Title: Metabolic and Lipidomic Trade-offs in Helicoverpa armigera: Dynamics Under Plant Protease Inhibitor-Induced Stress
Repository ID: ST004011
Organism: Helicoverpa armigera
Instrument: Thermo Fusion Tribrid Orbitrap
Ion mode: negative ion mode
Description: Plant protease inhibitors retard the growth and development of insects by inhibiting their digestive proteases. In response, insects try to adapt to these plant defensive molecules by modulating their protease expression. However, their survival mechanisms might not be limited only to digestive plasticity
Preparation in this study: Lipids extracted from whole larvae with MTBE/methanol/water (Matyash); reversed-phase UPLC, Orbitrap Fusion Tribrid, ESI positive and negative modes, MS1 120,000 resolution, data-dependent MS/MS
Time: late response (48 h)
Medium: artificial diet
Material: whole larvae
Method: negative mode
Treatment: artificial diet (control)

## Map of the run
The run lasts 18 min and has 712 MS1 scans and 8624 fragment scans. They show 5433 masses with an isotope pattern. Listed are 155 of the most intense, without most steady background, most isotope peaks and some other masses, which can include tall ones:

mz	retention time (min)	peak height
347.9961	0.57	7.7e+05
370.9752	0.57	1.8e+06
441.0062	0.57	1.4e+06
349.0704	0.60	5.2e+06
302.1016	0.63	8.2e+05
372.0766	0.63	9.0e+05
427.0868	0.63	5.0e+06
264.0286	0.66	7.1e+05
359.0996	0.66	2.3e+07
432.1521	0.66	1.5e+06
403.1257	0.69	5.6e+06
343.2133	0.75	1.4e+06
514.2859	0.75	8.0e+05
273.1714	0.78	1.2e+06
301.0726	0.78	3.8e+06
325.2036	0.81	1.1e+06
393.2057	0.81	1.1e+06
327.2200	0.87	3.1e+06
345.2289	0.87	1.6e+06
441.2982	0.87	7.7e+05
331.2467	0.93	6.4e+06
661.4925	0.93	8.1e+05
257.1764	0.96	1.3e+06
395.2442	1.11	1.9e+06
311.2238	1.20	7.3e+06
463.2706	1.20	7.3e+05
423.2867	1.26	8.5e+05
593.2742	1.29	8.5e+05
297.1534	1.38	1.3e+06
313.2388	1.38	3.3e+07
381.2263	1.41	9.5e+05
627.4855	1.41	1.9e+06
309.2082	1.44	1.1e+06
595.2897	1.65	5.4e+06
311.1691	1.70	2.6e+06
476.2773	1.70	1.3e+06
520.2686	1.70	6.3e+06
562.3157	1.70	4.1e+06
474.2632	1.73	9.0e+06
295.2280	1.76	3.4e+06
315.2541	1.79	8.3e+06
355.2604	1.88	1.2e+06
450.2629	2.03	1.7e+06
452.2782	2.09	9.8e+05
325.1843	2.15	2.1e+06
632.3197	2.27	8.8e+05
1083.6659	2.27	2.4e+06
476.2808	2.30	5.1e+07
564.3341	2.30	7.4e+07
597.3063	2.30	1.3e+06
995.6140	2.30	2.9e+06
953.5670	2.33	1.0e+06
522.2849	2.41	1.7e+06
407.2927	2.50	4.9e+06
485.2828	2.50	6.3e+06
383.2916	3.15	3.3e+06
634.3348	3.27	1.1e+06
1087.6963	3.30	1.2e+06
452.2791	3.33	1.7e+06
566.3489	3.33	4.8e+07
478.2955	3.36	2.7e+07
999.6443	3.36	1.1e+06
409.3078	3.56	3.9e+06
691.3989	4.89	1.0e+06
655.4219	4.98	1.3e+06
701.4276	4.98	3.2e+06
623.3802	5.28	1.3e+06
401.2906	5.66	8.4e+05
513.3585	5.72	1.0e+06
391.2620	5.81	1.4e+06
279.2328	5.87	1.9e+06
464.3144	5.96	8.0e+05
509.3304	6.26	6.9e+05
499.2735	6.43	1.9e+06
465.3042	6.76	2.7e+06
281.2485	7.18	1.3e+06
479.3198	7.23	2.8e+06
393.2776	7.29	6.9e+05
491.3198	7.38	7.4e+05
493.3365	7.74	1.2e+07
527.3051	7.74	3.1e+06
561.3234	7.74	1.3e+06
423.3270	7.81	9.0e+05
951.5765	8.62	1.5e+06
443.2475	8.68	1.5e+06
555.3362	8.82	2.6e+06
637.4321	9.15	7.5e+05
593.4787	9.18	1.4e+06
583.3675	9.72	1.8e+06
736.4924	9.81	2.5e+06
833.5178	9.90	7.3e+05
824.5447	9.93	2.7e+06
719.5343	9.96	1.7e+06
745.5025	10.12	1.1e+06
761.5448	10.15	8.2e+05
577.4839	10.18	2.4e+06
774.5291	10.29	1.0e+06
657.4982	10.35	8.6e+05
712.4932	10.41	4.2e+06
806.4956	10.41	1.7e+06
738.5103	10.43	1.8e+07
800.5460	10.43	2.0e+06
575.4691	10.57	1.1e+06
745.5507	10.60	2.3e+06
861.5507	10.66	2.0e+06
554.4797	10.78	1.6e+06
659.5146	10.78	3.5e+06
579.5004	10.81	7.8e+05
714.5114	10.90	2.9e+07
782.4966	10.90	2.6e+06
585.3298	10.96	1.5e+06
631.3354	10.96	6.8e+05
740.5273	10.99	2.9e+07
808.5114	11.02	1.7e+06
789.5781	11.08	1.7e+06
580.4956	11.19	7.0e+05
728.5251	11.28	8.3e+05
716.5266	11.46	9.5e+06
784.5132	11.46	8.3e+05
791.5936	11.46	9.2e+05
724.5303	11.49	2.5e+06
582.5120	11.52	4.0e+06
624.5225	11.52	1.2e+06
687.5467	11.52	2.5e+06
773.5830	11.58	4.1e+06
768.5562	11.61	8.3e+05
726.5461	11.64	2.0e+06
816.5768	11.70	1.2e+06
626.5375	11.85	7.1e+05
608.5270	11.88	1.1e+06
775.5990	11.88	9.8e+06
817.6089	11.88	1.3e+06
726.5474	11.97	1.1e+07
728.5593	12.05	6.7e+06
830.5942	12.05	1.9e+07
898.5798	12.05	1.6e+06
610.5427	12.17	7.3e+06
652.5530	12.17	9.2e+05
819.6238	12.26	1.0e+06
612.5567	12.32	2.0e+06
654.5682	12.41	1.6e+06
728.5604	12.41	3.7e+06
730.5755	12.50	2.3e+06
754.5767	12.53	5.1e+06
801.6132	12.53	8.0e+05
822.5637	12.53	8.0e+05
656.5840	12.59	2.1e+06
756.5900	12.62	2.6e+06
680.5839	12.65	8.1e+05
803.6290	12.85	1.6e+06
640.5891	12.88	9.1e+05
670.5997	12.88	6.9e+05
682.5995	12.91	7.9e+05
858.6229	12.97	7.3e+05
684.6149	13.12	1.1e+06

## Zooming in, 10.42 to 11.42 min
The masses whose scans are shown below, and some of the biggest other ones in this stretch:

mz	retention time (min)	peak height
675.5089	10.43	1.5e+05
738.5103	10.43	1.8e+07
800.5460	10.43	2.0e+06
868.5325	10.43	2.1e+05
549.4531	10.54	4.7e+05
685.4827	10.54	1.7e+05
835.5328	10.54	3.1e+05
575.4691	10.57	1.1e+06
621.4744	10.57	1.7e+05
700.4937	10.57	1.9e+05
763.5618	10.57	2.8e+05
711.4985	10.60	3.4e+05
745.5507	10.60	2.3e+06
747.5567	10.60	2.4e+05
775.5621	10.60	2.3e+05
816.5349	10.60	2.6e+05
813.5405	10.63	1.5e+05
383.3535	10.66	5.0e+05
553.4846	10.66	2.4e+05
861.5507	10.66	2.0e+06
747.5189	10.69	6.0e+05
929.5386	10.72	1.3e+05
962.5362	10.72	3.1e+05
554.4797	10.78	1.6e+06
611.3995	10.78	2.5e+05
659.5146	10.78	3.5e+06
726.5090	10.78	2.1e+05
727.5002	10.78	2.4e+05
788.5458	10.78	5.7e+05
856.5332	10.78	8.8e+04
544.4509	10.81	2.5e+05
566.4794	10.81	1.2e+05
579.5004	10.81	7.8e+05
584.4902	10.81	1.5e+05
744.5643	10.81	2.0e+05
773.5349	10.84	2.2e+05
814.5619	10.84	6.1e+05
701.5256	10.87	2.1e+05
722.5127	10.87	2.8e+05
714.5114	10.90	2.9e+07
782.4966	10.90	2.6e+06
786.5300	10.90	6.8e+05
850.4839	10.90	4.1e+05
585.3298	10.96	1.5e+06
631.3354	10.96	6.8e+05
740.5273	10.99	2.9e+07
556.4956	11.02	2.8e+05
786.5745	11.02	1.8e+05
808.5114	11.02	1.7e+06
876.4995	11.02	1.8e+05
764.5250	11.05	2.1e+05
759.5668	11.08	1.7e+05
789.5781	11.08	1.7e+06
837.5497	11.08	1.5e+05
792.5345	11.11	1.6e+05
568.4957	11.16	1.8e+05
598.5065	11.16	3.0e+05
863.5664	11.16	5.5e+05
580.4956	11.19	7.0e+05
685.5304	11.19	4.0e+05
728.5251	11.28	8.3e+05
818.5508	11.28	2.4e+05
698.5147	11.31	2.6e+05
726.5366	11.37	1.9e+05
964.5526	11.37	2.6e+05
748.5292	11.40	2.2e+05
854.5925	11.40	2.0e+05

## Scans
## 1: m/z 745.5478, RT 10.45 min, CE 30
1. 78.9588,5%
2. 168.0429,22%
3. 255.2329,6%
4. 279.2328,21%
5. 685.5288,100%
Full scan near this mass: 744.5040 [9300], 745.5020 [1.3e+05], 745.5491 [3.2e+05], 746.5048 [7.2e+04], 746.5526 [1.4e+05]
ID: Level 3: SM 34:2;O2 | C39H77N2O6P | [M+HCOO]-.
Fragment ions: 78.9588: O3P-; 168.0429: C4H11NO4P-; 255.2329: C16H31O2-; 279.2328: C18H31O2-; 685.5288: C38H74N2O6P- (C2H4O2 lost)

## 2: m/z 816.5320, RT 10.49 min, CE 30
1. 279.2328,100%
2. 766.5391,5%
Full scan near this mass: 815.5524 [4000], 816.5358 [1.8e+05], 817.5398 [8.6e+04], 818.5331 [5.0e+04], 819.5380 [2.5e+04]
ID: Tentative composition C44H80ClNO8P-. (p = 0.66).
Fragment ions: 279.2328: C18H31O2-

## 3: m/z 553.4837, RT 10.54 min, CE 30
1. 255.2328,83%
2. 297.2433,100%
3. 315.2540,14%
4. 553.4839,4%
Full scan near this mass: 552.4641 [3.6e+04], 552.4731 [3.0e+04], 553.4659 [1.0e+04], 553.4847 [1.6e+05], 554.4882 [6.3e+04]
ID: Ion formula C34H65O5-; adduct and structure open. (p = 0.98). Class: Fatty Acyls.
Fragment ions: 255.2328: C16H31O2-; 297.2433: C18H33O3-; 315.2540: C18H35O4-; 553.4839: C34H65O5- (precursor)

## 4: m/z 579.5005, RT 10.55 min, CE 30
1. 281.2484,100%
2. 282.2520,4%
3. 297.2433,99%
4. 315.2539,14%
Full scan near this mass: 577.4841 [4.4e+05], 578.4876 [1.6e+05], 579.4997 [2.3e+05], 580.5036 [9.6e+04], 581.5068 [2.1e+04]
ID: Ion formula C36H67O5-; adduct and structure open. (p = 0.92). Class: Fatty Acyls.
Fragment ions: 281.2484: C18H33O2-; 297.2433: C18H33O3-; 315.2539: C18H35O4-

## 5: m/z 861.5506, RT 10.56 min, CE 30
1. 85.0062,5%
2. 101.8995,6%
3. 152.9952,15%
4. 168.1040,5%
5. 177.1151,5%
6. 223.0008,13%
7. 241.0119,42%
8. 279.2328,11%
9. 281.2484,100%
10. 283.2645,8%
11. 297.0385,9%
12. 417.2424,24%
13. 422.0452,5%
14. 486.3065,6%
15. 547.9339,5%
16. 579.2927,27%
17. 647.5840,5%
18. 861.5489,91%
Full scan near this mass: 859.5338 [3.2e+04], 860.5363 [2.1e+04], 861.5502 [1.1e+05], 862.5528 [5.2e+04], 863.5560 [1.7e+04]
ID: Lipid: PI 18:1_18:1 (C45H83O13P, [M-H]-).
Fragment ions: 85.0062: H6O3P-; 152.9952: C3H6O5P-; 223.0008: C6H8O7P-; 241.0119: C6H10O8P-; 279.2328: C18H31O2-; 281.2484: C18H33O2-; 283.2645: C18H35O2-; 579.2927: C27H48O11P-; 861.5489: C45H82O13P- (precursor)

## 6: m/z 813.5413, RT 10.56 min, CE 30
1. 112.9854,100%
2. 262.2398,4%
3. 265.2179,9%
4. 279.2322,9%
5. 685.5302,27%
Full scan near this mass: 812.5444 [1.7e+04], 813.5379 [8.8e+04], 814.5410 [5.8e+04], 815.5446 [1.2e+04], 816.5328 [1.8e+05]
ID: Elutes with scan 1, and together they fit one molecule, C39H77N2O6P, as [M+HCOO]- there and [M+HCOO+HCOONa]- here. That would make the ion C41H79N2NaO10P-.
Fragment ions: 112.9854: C2H2NaO4-; 262.2398: C14H32NO3-; 265.2179: C17H29O2-

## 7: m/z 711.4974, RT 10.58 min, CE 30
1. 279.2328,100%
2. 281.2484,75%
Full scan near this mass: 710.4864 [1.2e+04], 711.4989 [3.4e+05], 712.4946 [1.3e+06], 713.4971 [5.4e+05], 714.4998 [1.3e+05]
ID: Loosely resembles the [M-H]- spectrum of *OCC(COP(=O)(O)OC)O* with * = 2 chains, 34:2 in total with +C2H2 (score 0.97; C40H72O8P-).

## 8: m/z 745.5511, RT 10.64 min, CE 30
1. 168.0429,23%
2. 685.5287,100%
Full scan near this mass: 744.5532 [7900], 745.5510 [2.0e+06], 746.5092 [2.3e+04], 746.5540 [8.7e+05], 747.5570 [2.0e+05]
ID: Lipid SM 34:2;O2 (C39H77N2O6P, [M+HCOO]-); chains and positions are not fixed. (p = 0.95).
Fragment ions: 168.0429: C4H11NO4P-; 685.5287: C38H74N2O6P- (C2H4O2 lost)

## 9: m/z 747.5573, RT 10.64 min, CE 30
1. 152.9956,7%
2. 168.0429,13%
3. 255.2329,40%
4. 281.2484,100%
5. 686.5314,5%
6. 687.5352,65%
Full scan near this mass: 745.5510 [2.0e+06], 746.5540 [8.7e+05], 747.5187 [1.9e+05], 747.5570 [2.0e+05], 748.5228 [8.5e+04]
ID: A weak lead: SM 34:2;O2, C39H77N2O6P, [M+HCOO]-. What was isolated is the M+2 isotope of that ion. (p = 0.65)

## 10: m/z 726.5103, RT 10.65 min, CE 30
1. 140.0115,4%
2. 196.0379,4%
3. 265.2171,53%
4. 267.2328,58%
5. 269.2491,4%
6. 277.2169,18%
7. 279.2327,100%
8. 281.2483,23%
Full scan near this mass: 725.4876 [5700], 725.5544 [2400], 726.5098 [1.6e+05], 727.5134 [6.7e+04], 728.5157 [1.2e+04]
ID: PE 35:3, C40H74NO8P, [M-H]-; phosphatidylethanolamine by its class-specific fragments.
Fragment ions: 140.0115: C2H7NO4P-; 196.0379: C5H11NO5P-; 265.2171: C17H29O2-; 267.2328: C17H31O2-; 269.2491: C17H33O2-; 277.2169: C18H29O2-; 279.2327: C18H31O2-; 281.2483: C18H33O2-

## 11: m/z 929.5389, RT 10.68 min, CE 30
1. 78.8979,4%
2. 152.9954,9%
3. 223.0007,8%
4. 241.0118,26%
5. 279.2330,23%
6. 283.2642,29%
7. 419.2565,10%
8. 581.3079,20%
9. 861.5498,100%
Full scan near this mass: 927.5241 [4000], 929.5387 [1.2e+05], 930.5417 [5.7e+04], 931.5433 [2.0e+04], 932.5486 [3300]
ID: Elutes with scan 5, and the two masses fit one molecule, C45H83O13P, as [M-H]- there and [M-H+HCOONa]- here. Lipid PI 36:2 (C45H83O13P, [M-H+HCOONa]-); chains and positions are not fixed. Another ion of the same compound would help confirm this. (p = 0.91).
Fragment ions: 279.2330: C18H31O2-; 283.2642: C18H35O2-

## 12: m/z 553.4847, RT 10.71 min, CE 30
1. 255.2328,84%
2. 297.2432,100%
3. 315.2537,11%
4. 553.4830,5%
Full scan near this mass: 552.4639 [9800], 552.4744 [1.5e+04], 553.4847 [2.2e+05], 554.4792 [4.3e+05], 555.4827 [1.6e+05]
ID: Ion formula C34H65O5-; adduct and structure open. (p = 0.98). Class: Fatty Acyls.
Fragment ions: 255.2328: C16H31O2-; 297.2432: C18H33O3-; 315.2537: C18H35O4-; 553.4830: C34H65O5- (precursor)

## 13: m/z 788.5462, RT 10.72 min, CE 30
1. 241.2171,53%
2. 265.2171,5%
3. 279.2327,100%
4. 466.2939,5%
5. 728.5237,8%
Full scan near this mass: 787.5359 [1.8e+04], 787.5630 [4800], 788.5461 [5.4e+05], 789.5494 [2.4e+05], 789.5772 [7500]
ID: phosphatidylcholine; PC 15:0_18:2; C41H78NO8P; [M+HCOO]-.
Fragment ions: 241.2171: C15H29O2-; 265.2171: C17H29O2-; 279.2327: C18H31O2-; 466.2939: C22H45NO7P-; 728.5237: C40H75NO8P- (C2H4O2 lost)

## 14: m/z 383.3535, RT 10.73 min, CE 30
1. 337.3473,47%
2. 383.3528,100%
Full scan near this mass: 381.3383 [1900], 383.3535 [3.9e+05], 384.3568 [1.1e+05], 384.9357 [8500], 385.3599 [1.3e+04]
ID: Ion formula C24H47O3-; adduct and structure open. (p = 0.99). Class: Fatty Acyls.
Fragment ions: 337.3473: C23H45O- (CH2O2 lost); 383.3528: C24H47O3- (precursor)

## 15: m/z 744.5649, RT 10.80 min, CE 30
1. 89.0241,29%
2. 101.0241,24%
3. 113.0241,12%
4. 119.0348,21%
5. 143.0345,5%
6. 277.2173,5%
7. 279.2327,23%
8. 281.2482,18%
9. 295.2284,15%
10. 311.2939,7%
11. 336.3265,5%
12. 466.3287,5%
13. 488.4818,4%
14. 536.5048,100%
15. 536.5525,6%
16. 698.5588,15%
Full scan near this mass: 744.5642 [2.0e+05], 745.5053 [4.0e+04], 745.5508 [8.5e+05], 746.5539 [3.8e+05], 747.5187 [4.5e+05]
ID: Ion formula C41H78NO10-; adduct and structure open. (p = 1.00). Class: Sphingolipids.
Fragment ions: 89.0241: C3H5O3-; 101.0241: C4H5O3-; 113.0241: C5H5O3-; 119.0348: C4H7O4-; 143.0345: C6H7O4-; 277.2173: C18H29O2-; 279.2327: C18H31O2-; 281.2482: C18H33O2-; 295.2284: C18H31O3-; 311.2939: C20H39O2-; 336.3265: C22H42NO-; 488.4818: C33H62NO-; 536.5048: C34H66NO3-; 698.5588: C40H76NO8- (CH2O2 lost)

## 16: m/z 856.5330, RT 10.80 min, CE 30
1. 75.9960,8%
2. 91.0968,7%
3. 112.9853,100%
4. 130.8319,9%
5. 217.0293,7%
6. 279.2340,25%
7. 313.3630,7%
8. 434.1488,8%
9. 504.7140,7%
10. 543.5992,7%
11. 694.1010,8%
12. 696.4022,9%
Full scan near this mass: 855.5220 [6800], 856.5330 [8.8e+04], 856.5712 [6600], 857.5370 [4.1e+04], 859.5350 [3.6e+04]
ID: Appears at about the same time as scan 13, and together they fit one molecule, C41H78NO8P, as [M+HCOO]- there and [M+HCOO+HCOONa]- here. So this ion is probably C43H80NNaO12P-.
Fragment ions: 112.9853: C2H2NaO4-; 279.2340: C18H31O2-; 696.4022: C31H64NNaO12P-

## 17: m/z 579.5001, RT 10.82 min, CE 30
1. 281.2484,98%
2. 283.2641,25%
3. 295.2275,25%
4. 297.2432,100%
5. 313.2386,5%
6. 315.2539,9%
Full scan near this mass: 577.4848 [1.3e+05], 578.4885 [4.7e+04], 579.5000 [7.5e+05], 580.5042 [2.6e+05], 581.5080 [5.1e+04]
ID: Tentative composition C36H67O5-. (p = 0.68). Class: Fatty Acyls.
Fragment ions: 281.2484: C18H33O2-; 283.2641: C18H35O2-; 295.2275: C18H31O3-; 297.2432: C18H33O3-; 313.2386: C18H33O4-; 315.2539: C18H35O4-

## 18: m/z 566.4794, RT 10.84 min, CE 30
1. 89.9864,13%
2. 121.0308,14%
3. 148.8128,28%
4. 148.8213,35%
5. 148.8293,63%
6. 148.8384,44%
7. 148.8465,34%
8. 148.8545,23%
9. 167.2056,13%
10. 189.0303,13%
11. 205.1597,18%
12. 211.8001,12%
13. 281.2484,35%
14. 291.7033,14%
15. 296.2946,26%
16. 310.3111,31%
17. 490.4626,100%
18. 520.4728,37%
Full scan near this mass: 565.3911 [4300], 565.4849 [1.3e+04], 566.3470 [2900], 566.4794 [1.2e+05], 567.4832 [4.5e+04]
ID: Ion formula C34H64NO5-; adduct and structure open. Much of the strong signal is not assigned to this ion.

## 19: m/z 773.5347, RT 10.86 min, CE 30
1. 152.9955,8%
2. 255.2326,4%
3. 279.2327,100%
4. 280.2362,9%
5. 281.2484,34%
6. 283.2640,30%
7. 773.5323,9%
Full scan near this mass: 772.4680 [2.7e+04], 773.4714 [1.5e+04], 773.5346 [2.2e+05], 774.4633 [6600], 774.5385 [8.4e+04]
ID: PG 36:2, C42H79O10P, [M-H]-; phosphatidylglycerol (or its isomer BMP) by its class-specific fragments.
Fragment ions: 152.9955: C3H6O5P-; 255.2326: C16H31O2-; 279.2327: C18H31O2-; 281.2484: C18H33O2-; 283.2640: C18H35O2-; 773.5323: C42H78O10P- (precursor)

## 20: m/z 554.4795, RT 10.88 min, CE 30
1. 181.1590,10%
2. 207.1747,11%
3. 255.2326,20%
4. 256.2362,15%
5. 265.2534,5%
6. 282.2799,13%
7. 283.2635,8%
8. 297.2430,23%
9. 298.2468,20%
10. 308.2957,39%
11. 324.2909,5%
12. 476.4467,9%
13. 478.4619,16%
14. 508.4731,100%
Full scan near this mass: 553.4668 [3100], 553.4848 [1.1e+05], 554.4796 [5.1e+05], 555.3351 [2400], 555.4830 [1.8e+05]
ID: Ion formula C33H64NO5-; adduct and structure open. (p = 1.00). Class: Sphingolipids.
Fragment ions: 181.1590: C12H21O-; 207.1747: C14H23O-; 255.2326: C16H31O2-; 265.2534: C18H33O-; 282.2799: C18H36NO-; 283.2635: C18H35O2-; 297.2430: C18H33O3-; 308.2957: C20H38NO-; 324.2909: C20H38NO2-; 476.4467: C31H58NO2- (C2H6O3 lost); 478.4619: C31H60NO2- (C2H4O3 lost); 508.4731: C32H62NO3- (CH2O2 lost)

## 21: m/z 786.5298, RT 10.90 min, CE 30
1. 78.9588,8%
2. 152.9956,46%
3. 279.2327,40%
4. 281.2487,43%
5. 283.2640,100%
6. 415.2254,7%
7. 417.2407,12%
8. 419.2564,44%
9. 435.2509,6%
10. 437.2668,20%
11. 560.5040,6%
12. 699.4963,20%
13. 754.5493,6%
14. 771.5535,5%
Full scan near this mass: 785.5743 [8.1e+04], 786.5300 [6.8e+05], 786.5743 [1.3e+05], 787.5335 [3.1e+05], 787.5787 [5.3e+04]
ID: phosphatidylserine; PS 36:2; C42H78NO10P; [M-H]-. Sum composition; the individual chains are not resolved.
Fragment ions: 78.9588: O3P-; 152.9956: C3H6O5P-; 279.2327: C18H31O2-; 281.2487: C18H33O2-; 283.2640: C18H35O2-; 435.2509: C21H40O7P-; 437.2668: C21H42O7P-; 560.5040: C36H66NO3-; 699.4963: C39H72O8P- (C3H5NO2 lost)

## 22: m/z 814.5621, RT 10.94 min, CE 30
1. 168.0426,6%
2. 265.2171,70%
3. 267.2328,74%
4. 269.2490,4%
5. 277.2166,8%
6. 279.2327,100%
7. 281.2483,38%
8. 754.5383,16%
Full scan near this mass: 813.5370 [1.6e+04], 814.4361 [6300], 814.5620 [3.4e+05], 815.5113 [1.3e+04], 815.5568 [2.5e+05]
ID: phosphatidylcholine; PC 35:3; C43H80NO8P; [M+HCOO]-.
Fragment ions: 168.0426: C4H11NO4P-; 265.2171: C17H29O2-; 267.2328: C17H31O2-; 269.2490: C17H33O2-; 277.2166: C18H29O2-; 279.2327: C18H31O2-; 281.2483: C18H33O2-; 754.5383: C42H77NO8P- (C2H4O2 lost)

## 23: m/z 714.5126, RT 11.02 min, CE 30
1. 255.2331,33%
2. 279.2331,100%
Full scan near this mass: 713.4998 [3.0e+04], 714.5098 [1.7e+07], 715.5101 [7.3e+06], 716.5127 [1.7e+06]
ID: Level 3: PE 16:0_18:2 | C39H74NO8P | [M-H]-.
Fragment ions: 255.2331: C16H31O2-; 279.2331: C18H31O2-

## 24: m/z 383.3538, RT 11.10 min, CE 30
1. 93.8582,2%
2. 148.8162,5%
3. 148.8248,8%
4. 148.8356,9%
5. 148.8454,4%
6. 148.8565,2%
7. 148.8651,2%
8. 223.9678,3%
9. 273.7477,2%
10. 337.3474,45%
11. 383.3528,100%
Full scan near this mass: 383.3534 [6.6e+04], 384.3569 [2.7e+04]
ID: Ion formula C24H47O3-; adduct and structure open. (p = 1.00). Class: Fatty Acyls.
Fragment ions: 337.3474: C23H45O- (CH2O2 lost); 383.3528: C24H47O3- (precursor)

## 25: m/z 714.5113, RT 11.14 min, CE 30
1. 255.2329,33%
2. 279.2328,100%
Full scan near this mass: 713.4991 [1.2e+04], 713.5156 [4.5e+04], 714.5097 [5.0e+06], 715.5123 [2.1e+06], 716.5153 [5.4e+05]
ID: phosphatidylethanolamine; PE 16:0_18:2; C39H74NO8P; [M-H]-.
Fragment ions: 255.2329: C16H31O2-; 279.2328: C18H31O2-

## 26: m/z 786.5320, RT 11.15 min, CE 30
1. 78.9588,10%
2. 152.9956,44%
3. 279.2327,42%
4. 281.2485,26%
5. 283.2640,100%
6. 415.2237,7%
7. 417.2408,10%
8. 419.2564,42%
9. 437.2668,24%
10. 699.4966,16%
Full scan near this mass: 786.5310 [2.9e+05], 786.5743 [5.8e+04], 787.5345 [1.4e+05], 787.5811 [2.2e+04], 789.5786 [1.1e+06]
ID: Level 3: PS 36:2 | C42H78NO10P | [M-H]-.
Fragment ions: 78.9588: O3P-; 152.9956: C3H6O5P-; 279.2327: C18H31O2-; 281.2485: C18H33O2-; 283.2640: C18H35O2-; 415.2237: C21H36O6P-; 437.2668: C21H42O7P-; 699.4966: C39H72O8P- (C3H5NO2 lost)

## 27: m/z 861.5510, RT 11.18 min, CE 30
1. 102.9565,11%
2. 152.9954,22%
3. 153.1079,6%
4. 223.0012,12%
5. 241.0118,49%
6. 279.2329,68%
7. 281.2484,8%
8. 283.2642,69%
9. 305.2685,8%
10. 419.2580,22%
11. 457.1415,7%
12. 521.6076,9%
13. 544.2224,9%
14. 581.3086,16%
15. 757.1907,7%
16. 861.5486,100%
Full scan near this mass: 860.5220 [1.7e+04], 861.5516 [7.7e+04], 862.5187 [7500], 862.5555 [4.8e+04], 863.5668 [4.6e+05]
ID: phosphatidylinositol; PI 18:0_18:2; C45H83O13P; [M-H]-.
Fragment ions: 152.9954: C3H6O5P-; 223.0012: C6H8O7P-; 241.0118: C6H10O8P-; 279.2329: C18H31O2-; 281.2484: C18H33O2-; 283.2642: C18H35O2-; 305.2685: C17H37O4-; 581.3086: C27H50O11P-; 861.5486: C45H82O13P- (precursor)

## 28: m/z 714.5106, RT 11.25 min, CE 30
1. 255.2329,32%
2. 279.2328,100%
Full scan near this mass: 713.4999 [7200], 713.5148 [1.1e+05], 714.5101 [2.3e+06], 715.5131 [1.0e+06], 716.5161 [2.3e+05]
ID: Lipid: PE 16:0_18:2 (C39H74NO8P, [M-H]-).
Fragment ions: 255.2329: C16H31O2-; 279.2328: C18H31O2-

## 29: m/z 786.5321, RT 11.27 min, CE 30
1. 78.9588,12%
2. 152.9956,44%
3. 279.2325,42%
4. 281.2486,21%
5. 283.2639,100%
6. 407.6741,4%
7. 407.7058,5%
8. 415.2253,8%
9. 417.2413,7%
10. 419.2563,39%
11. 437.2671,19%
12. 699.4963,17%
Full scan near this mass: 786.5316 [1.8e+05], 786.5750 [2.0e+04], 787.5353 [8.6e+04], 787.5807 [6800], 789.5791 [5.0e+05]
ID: phosphatidylserine; PS 36:2; C42H78NO10P; [M-H]-.
Fragment ions: 78.9588: O3P-; 152.9956: C3H6O5P-; 279.2325: C18H31O2-; 281.2486: C18H33O2-; 283.2639: C18H35O2-; 437.2671: C21H42O7P-; 699.4963: C39H72O8P- (C3H5NO2 lost)

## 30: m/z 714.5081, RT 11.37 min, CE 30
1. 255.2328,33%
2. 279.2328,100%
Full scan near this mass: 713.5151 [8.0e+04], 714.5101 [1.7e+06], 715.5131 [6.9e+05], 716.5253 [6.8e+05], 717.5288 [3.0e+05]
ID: phosphatidylethanolamine; PE 16:0_18:2; C39H74NO8P; [M-H]-.
Fragment ions: 255.2328: C16H31O2-; 279.2328: C18H31O2-

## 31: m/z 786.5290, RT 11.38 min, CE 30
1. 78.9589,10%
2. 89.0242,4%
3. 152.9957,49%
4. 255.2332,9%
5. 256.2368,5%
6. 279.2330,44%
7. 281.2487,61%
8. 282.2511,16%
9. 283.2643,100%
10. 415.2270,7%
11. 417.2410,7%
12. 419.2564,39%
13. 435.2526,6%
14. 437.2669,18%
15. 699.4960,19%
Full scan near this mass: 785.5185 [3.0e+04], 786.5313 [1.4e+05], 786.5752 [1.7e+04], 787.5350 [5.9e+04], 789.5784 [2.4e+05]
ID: Fragments are those of a phosphatidylserine. Mass fits PS 36:2, C42H78NO10P, as [M-H]-.
Fragment ions: 78.9589: O3P-; 89.0242: C3H5O3-; 152.9957: C3H6O5P-; 255.2332: C16H31O2-; 279.2330: C18H31O2-; 281.2487: C18H33O2-; 283.2643: C18H35O2-; 435.2526: C21H40O7P-; 437.2669: C21H42O7P-; 699.4960: C39H72O8P- (C3H5NO2 lost)

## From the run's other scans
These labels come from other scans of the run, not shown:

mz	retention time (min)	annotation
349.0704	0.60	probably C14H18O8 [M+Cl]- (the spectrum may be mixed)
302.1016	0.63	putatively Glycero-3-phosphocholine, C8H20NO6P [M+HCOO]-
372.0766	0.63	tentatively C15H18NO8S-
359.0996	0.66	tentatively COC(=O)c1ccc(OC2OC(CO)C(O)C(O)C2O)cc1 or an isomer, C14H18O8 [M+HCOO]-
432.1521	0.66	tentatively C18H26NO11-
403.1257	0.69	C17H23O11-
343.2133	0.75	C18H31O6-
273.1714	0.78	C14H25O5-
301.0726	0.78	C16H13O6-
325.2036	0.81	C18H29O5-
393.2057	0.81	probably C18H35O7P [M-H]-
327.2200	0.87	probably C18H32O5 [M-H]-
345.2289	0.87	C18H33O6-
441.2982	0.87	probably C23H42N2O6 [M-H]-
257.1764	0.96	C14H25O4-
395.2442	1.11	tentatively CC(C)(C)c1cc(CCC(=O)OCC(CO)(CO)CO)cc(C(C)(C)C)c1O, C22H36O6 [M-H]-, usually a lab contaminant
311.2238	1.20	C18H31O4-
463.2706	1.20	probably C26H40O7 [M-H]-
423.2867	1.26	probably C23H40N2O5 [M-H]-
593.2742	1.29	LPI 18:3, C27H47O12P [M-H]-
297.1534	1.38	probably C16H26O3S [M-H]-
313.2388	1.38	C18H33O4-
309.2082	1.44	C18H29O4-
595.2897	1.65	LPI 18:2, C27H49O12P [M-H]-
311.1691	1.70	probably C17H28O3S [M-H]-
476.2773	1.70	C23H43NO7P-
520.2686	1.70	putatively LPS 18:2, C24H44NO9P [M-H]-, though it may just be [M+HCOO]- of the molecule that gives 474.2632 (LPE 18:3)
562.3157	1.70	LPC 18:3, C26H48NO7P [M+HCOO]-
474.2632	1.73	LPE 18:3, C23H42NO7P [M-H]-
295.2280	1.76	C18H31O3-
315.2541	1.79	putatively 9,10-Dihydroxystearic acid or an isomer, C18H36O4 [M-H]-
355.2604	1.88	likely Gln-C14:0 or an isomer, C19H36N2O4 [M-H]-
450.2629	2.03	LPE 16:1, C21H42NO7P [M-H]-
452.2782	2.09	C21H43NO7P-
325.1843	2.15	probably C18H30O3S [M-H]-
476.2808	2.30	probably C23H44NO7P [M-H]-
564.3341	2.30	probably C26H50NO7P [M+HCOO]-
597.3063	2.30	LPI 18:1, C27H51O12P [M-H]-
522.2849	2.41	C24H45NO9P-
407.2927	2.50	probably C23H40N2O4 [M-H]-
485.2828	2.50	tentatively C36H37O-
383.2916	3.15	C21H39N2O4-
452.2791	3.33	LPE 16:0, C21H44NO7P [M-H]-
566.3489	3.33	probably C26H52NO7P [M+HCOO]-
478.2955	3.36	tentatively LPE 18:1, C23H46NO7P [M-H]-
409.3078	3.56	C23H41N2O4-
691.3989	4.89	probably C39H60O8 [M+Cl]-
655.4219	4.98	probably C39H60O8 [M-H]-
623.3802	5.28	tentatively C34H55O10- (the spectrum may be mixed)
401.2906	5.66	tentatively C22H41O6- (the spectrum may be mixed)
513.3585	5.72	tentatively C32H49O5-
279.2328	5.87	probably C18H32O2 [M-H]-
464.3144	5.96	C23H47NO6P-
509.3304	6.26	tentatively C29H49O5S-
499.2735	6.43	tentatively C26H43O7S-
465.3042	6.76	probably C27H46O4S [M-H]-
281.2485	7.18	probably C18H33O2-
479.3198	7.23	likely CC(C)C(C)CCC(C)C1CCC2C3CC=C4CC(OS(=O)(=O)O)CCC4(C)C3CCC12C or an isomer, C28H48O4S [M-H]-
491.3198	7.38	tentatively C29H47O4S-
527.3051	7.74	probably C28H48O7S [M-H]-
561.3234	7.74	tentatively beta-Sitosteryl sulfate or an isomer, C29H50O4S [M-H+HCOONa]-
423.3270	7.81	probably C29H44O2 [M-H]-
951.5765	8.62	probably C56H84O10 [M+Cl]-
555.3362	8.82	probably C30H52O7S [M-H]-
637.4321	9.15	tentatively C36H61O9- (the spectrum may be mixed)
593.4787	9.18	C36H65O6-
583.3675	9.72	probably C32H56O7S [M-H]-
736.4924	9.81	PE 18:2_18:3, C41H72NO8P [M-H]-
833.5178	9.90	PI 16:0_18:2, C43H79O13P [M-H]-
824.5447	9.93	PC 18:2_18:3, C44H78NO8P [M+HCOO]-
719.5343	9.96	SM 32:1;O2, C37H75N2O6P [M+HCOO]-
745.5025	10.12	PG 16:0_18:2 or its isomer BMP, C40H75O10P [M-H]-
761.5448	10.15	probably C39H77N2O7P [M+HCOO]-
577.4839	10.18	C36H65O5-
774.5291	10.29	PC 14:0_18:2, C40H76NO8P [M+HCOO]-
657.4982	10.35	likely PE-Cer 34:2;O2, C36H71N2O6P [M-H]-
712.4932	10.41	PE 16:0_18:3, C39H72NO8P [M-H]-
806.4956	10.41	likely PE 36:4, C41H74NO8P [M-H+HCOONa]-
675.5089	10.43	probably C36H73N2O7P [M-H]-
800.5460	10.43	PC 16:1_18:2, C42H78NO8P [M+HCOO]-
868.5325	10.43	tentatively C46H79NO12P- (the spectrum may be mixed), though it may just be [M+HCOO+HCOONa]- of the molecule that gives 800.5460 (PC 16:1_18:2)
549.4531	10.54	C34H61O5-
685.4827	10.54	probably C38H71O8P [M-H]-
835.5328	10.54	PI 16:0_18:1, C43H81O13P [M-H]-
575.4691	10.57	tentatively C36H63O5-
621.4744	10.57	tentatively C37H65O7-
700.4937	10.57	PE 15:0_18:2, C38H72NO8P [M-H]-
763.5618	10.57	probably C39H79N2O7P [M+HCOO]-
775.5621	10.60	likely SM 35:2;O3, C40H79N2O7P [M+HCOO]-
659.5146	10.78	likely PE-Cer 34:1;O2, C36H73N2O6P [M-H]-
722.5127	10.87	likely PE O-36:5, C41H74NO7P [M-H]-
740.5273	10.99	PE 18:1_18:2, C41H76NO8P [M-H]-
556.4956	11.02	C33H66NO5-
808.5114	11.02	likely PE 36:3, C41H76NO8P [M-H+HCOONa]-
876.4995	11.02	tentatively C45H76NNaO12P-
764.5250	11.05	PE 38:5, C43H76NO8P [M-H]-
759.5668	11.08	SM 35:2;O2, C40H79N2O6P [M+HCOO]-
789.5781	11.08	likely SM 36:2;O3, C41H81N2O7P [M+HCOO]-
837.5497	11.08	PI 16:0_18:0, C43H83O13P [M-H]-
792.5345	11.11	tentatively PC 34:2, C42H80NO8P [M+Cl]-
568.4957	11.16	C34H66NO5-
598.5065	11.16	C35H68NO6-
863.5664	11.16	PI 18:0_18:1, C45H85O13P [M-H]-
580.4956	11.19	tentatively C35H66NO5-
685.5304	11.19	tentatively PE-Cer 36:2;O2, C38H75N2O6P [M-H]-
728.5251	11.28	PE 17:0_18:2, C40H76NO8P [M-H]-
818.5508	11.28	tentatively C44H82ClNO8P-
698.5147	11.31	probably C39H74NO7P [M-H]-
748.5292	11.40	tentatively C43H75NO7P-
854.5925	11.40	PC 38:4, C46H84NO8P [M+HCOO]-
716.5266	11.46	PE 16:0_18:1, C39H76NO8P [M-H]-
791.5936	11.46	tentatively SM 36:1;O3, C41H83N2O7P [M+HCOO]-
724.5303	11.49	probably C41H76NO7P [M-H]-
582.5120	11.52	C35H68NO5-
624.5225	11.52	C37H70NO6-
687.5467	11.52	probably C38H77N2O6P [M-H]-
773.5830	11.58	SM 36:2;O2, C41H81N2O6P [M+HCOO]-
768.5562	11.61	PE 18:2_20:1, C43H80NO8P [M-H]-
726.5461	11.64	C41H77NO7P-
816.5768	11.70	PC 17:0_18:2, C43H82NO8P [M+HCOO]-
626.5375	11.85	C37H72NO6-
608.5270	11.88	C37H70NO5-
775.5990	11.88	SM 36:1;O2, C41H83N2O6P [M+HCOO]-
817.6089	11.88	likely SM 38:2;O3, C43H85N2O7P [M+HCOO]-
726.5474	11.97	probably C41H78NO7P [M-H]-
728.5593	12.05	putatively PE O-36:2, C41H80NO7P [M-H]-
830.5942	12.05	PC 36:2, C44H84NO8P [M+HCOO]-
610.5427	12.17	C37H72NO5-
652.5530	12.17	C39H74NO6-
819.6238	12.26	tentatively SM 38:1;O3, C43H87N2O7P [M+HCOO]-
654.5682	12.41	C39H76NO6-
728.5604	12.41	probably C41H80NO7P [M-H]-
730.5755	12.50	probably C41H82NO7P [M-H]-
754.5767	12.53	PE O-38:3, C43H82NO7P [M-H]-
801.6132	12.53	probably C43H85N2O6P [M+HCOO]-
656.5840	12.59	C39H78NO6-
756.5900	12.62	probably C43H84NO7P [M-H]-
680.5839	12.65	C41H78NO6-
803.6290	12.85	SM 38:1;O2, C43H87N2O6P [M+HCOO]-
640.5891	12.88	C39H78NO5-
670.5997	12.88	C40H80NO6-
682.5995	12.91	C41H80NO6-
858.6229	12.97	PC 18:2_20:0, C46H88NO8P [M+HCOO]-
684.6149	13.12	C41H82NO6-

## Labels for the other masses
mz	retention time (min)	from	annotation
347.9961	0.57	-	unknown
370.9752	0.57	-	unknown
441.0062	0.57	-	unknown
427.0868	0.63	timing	probably [M+HCOO+HCOONa]- of the molecule that gives 359.0996 (tentatively COC(=O)c1ccc(OC2OC(CO)C(O)C(O)C2O)cc1 or an isomer)
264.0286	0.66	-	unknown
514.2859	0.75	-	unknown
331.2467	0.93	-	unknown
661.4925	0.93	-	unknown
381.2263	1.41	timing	probably [M-H+HCOONa]- of the molecule that gives 313.2388 (C18H34O4)
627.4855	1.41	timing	probably [2M-H]- of the molecule that gives 313.2388 (C18H34O4)
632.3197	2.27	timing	probably [M+HCOO+HCOONa]- of the molecule that gives 564.3341 (C26H50NO7P)
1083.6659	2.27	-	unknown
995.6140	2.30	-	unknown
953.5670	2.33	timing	probably [2M-H]- of the molecule that gives 476.2808 (C23H44NO7P)
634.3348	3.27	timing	probably [M+HCOO+HCOONa]- of the molecule that gives 566.3489 (C26H52NO7P)
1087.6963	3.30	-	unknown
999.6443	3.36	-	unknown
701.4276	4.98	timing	probably [M+HCOO]- of the molecule that gives 655.4219 (C39H60O8)
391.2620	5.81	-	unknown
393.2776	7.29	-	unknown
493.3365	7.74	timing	probably [M-H]- of the molecule that gives 561.3234 (tentatively beta-Sitosteryl sulfate or an isomer)
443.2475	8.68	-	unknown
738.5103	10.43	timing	probably [M-H]- of the molecule that gives 806.4956 (likely PE 36:4)
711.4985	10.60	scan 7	unknown
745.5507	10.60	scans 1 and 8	SM 34:2;O2, C39H77N2O6P [M+HCOO]-
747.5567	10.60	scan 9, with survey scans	probably an isotope peak of 745.5507
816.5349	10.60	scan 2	tentatively C44H80ClNO8P-
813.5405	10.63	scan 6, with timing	probably [M+HCOO+HCOONa]- of the molecule that gives 745.5507 (SM 34:2;O2)
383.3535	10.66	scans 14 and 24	C24H47O3-
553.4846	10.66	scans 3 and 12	C34H65O5-
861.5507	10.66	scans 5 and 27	PI 18:1_18:1, C45H83O13P [M-H]-
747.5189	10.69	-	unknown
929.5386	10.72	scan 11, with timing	probably [M-H+HCOONa]- of the molecule that gives 861.5507 (PI 18:1_18:1)
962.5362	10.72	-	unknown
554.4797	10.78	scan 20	C33H64NO5-
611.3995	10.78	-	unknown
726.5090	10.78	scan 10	PE 35:3, C40H74NO8P [M-H]-
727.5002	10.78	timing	probably [M-H+HCOONa]- of the molecule that gives 659.5146 (likely PE-Cer 34:1;O2)
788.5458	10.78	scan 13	PC 15:0_18:2, C41H78NO8P [M+HCOO]-
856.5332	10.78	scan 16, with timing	probably [M+HCOO+HCOONa]- of the molecule that gives 788.5458 (PC 15:0_18:2)
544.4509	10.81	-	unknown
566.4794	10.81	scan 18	probably C34H64NO5- (the spectrum may be mixed)
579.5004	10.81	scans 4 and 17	C36H67O5-
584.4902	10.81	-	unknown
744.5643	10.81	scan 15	C41H78NO10-
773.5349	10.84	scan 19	PG 36:2 or its isomer BMP, C42H79O10P [M-H]-
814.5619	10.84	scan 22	PC 35:3, C43H80NO8P [M+HCOO]-
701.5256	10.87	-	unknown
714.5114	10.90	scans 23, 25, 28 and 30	PE 16:0_18:2, C39H74NO8P [M-H]-
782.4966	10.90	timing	probably [M-H+HCOONa]- of the molecule that gives 714.5114 (PE 16:0_18:2)
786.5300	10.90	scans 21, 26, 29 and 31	PS 36:2, C42H78NO10P [M-H]-
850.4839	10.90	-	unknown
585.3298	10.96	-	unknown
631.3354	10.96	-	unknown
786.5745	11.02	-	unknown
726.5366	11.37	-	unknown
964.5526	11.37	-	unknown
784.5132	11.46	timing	probably [M-H+HCOONa]- of the molecule that gives 716.5266 (PE 16:0_18:1)
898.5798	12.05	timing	probably [M+HCOO+HCOONa]- of the molecule that gives 830.5942 (PC 36:2)
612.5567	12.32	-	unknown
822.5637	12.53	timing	probably [M-H+HCOONa]- of the molecule that gives 754.5767 (PE O-38:3)

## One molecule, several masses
- At 0.66 min, 2 masses probably come from one molecule, tentatively COC(=O)c1ccc(OC2OC(CO)C(O)C(O)C2O)cc1 or an isomer (C14H18O8): 359.0996 [M+HCOO]- and 427.0868 [M+HCOO+HCOONa]-.
- At 1.38 min, 3 masses probably come from one molecule, C18H34O4: 313.2388 [M-H]-, 381.2263 [M-H+HCOONa]- and 627.4855 [2M-H]-.
- At 2.30 min, 2 masses probably come from one molecule, C26H50NO7P: 564.3341 [M+HCOO]- and 632.3197 [M+HCOO+HCOONa]-.
- At 2.30 min, 2 masses probably come from one molecule, C23H44NO7P: 476.2808 [M-H]- and 953.5670 [2M-H]-.
- At 3.33 min, 2 masses probably come from one molecule, C26H52NO7P: 566.3489 [M+HCOO]- and 634.3348 [M+HCOO+HCOONa]-.
- At 4.98 min, 2 masses probably come from one molecule, C39H60O8: 655.4219 [M-H]- and 701.4276 [M+HCOO]-.
- At 7.74 min, 2 masses probably come from one molecule, tentatively beta-Sitosteryl sulfate or an isomer (C29H50O4S): 561.3234 [M-H+HCOONa]- and 493.3365 [M-H]-.
- At 10.41 min, 2 masses probably come from one molecule, likely PE 36:4 (C41H74NO8P): 806.4956 [M-H+HCOONa]- and 738.5103 [M-H]-.
- At 10.60 min, 2 masses probably come from one molecule, SM 34:2;O2 (C39H77N2O6P): 745.5507 [M+HCOO]- and 813.5405 [M+HCOO+HCOONa]-.
- At 10.66 min, 2 masses probably come from one molecule, PI 18:1_18:1 (C45H83O13P): 861.5507 [M-H]- and 929.5386 [M-H+HCOONa]-.
- At 10.78 min, 2 masses probably come from one molecule, PC 15:0_18:2 (C41H78NO8P): 788.5458 [M+HCOO]- and 856.5332 [M+HCOO+HCOONa]-.
- At 10.78 min, 2 masses probably come from one molecule, likely PE-Cer 34:1;O2 (C36H73N2O6P): 659.5146 [M-H]- and 727.5002 [M-H+HCOONa]-.
- At 10.90 min, 2 masses probably come from one molecule, PE 16:0_18:2 (C39H74NO8P): 714.5114 [M-H]- and 782.4966 [M-H+HCOONa]-.
- At 11.46 min, 2 masses probably come from one molecule, PE 16:0_18:1 (C39H76NO8P): 716.5266 [M-H]- and 784.5132 [M-H+HCOONa]-.
- At 12.05 min, 2 masses probably come from one molecule, PC 36:2 (C44H84NO8P): 830.5942 [M+HCOO]- and 898.5798 [M+HCOO+HCOONa]-.
- At 12.53 min, 2 masses probably come from one molecule, PE O-38:3 (C43H82NO7P): 754.5767 [M-H]- and 822.5637 [M-H+HCOONa]-.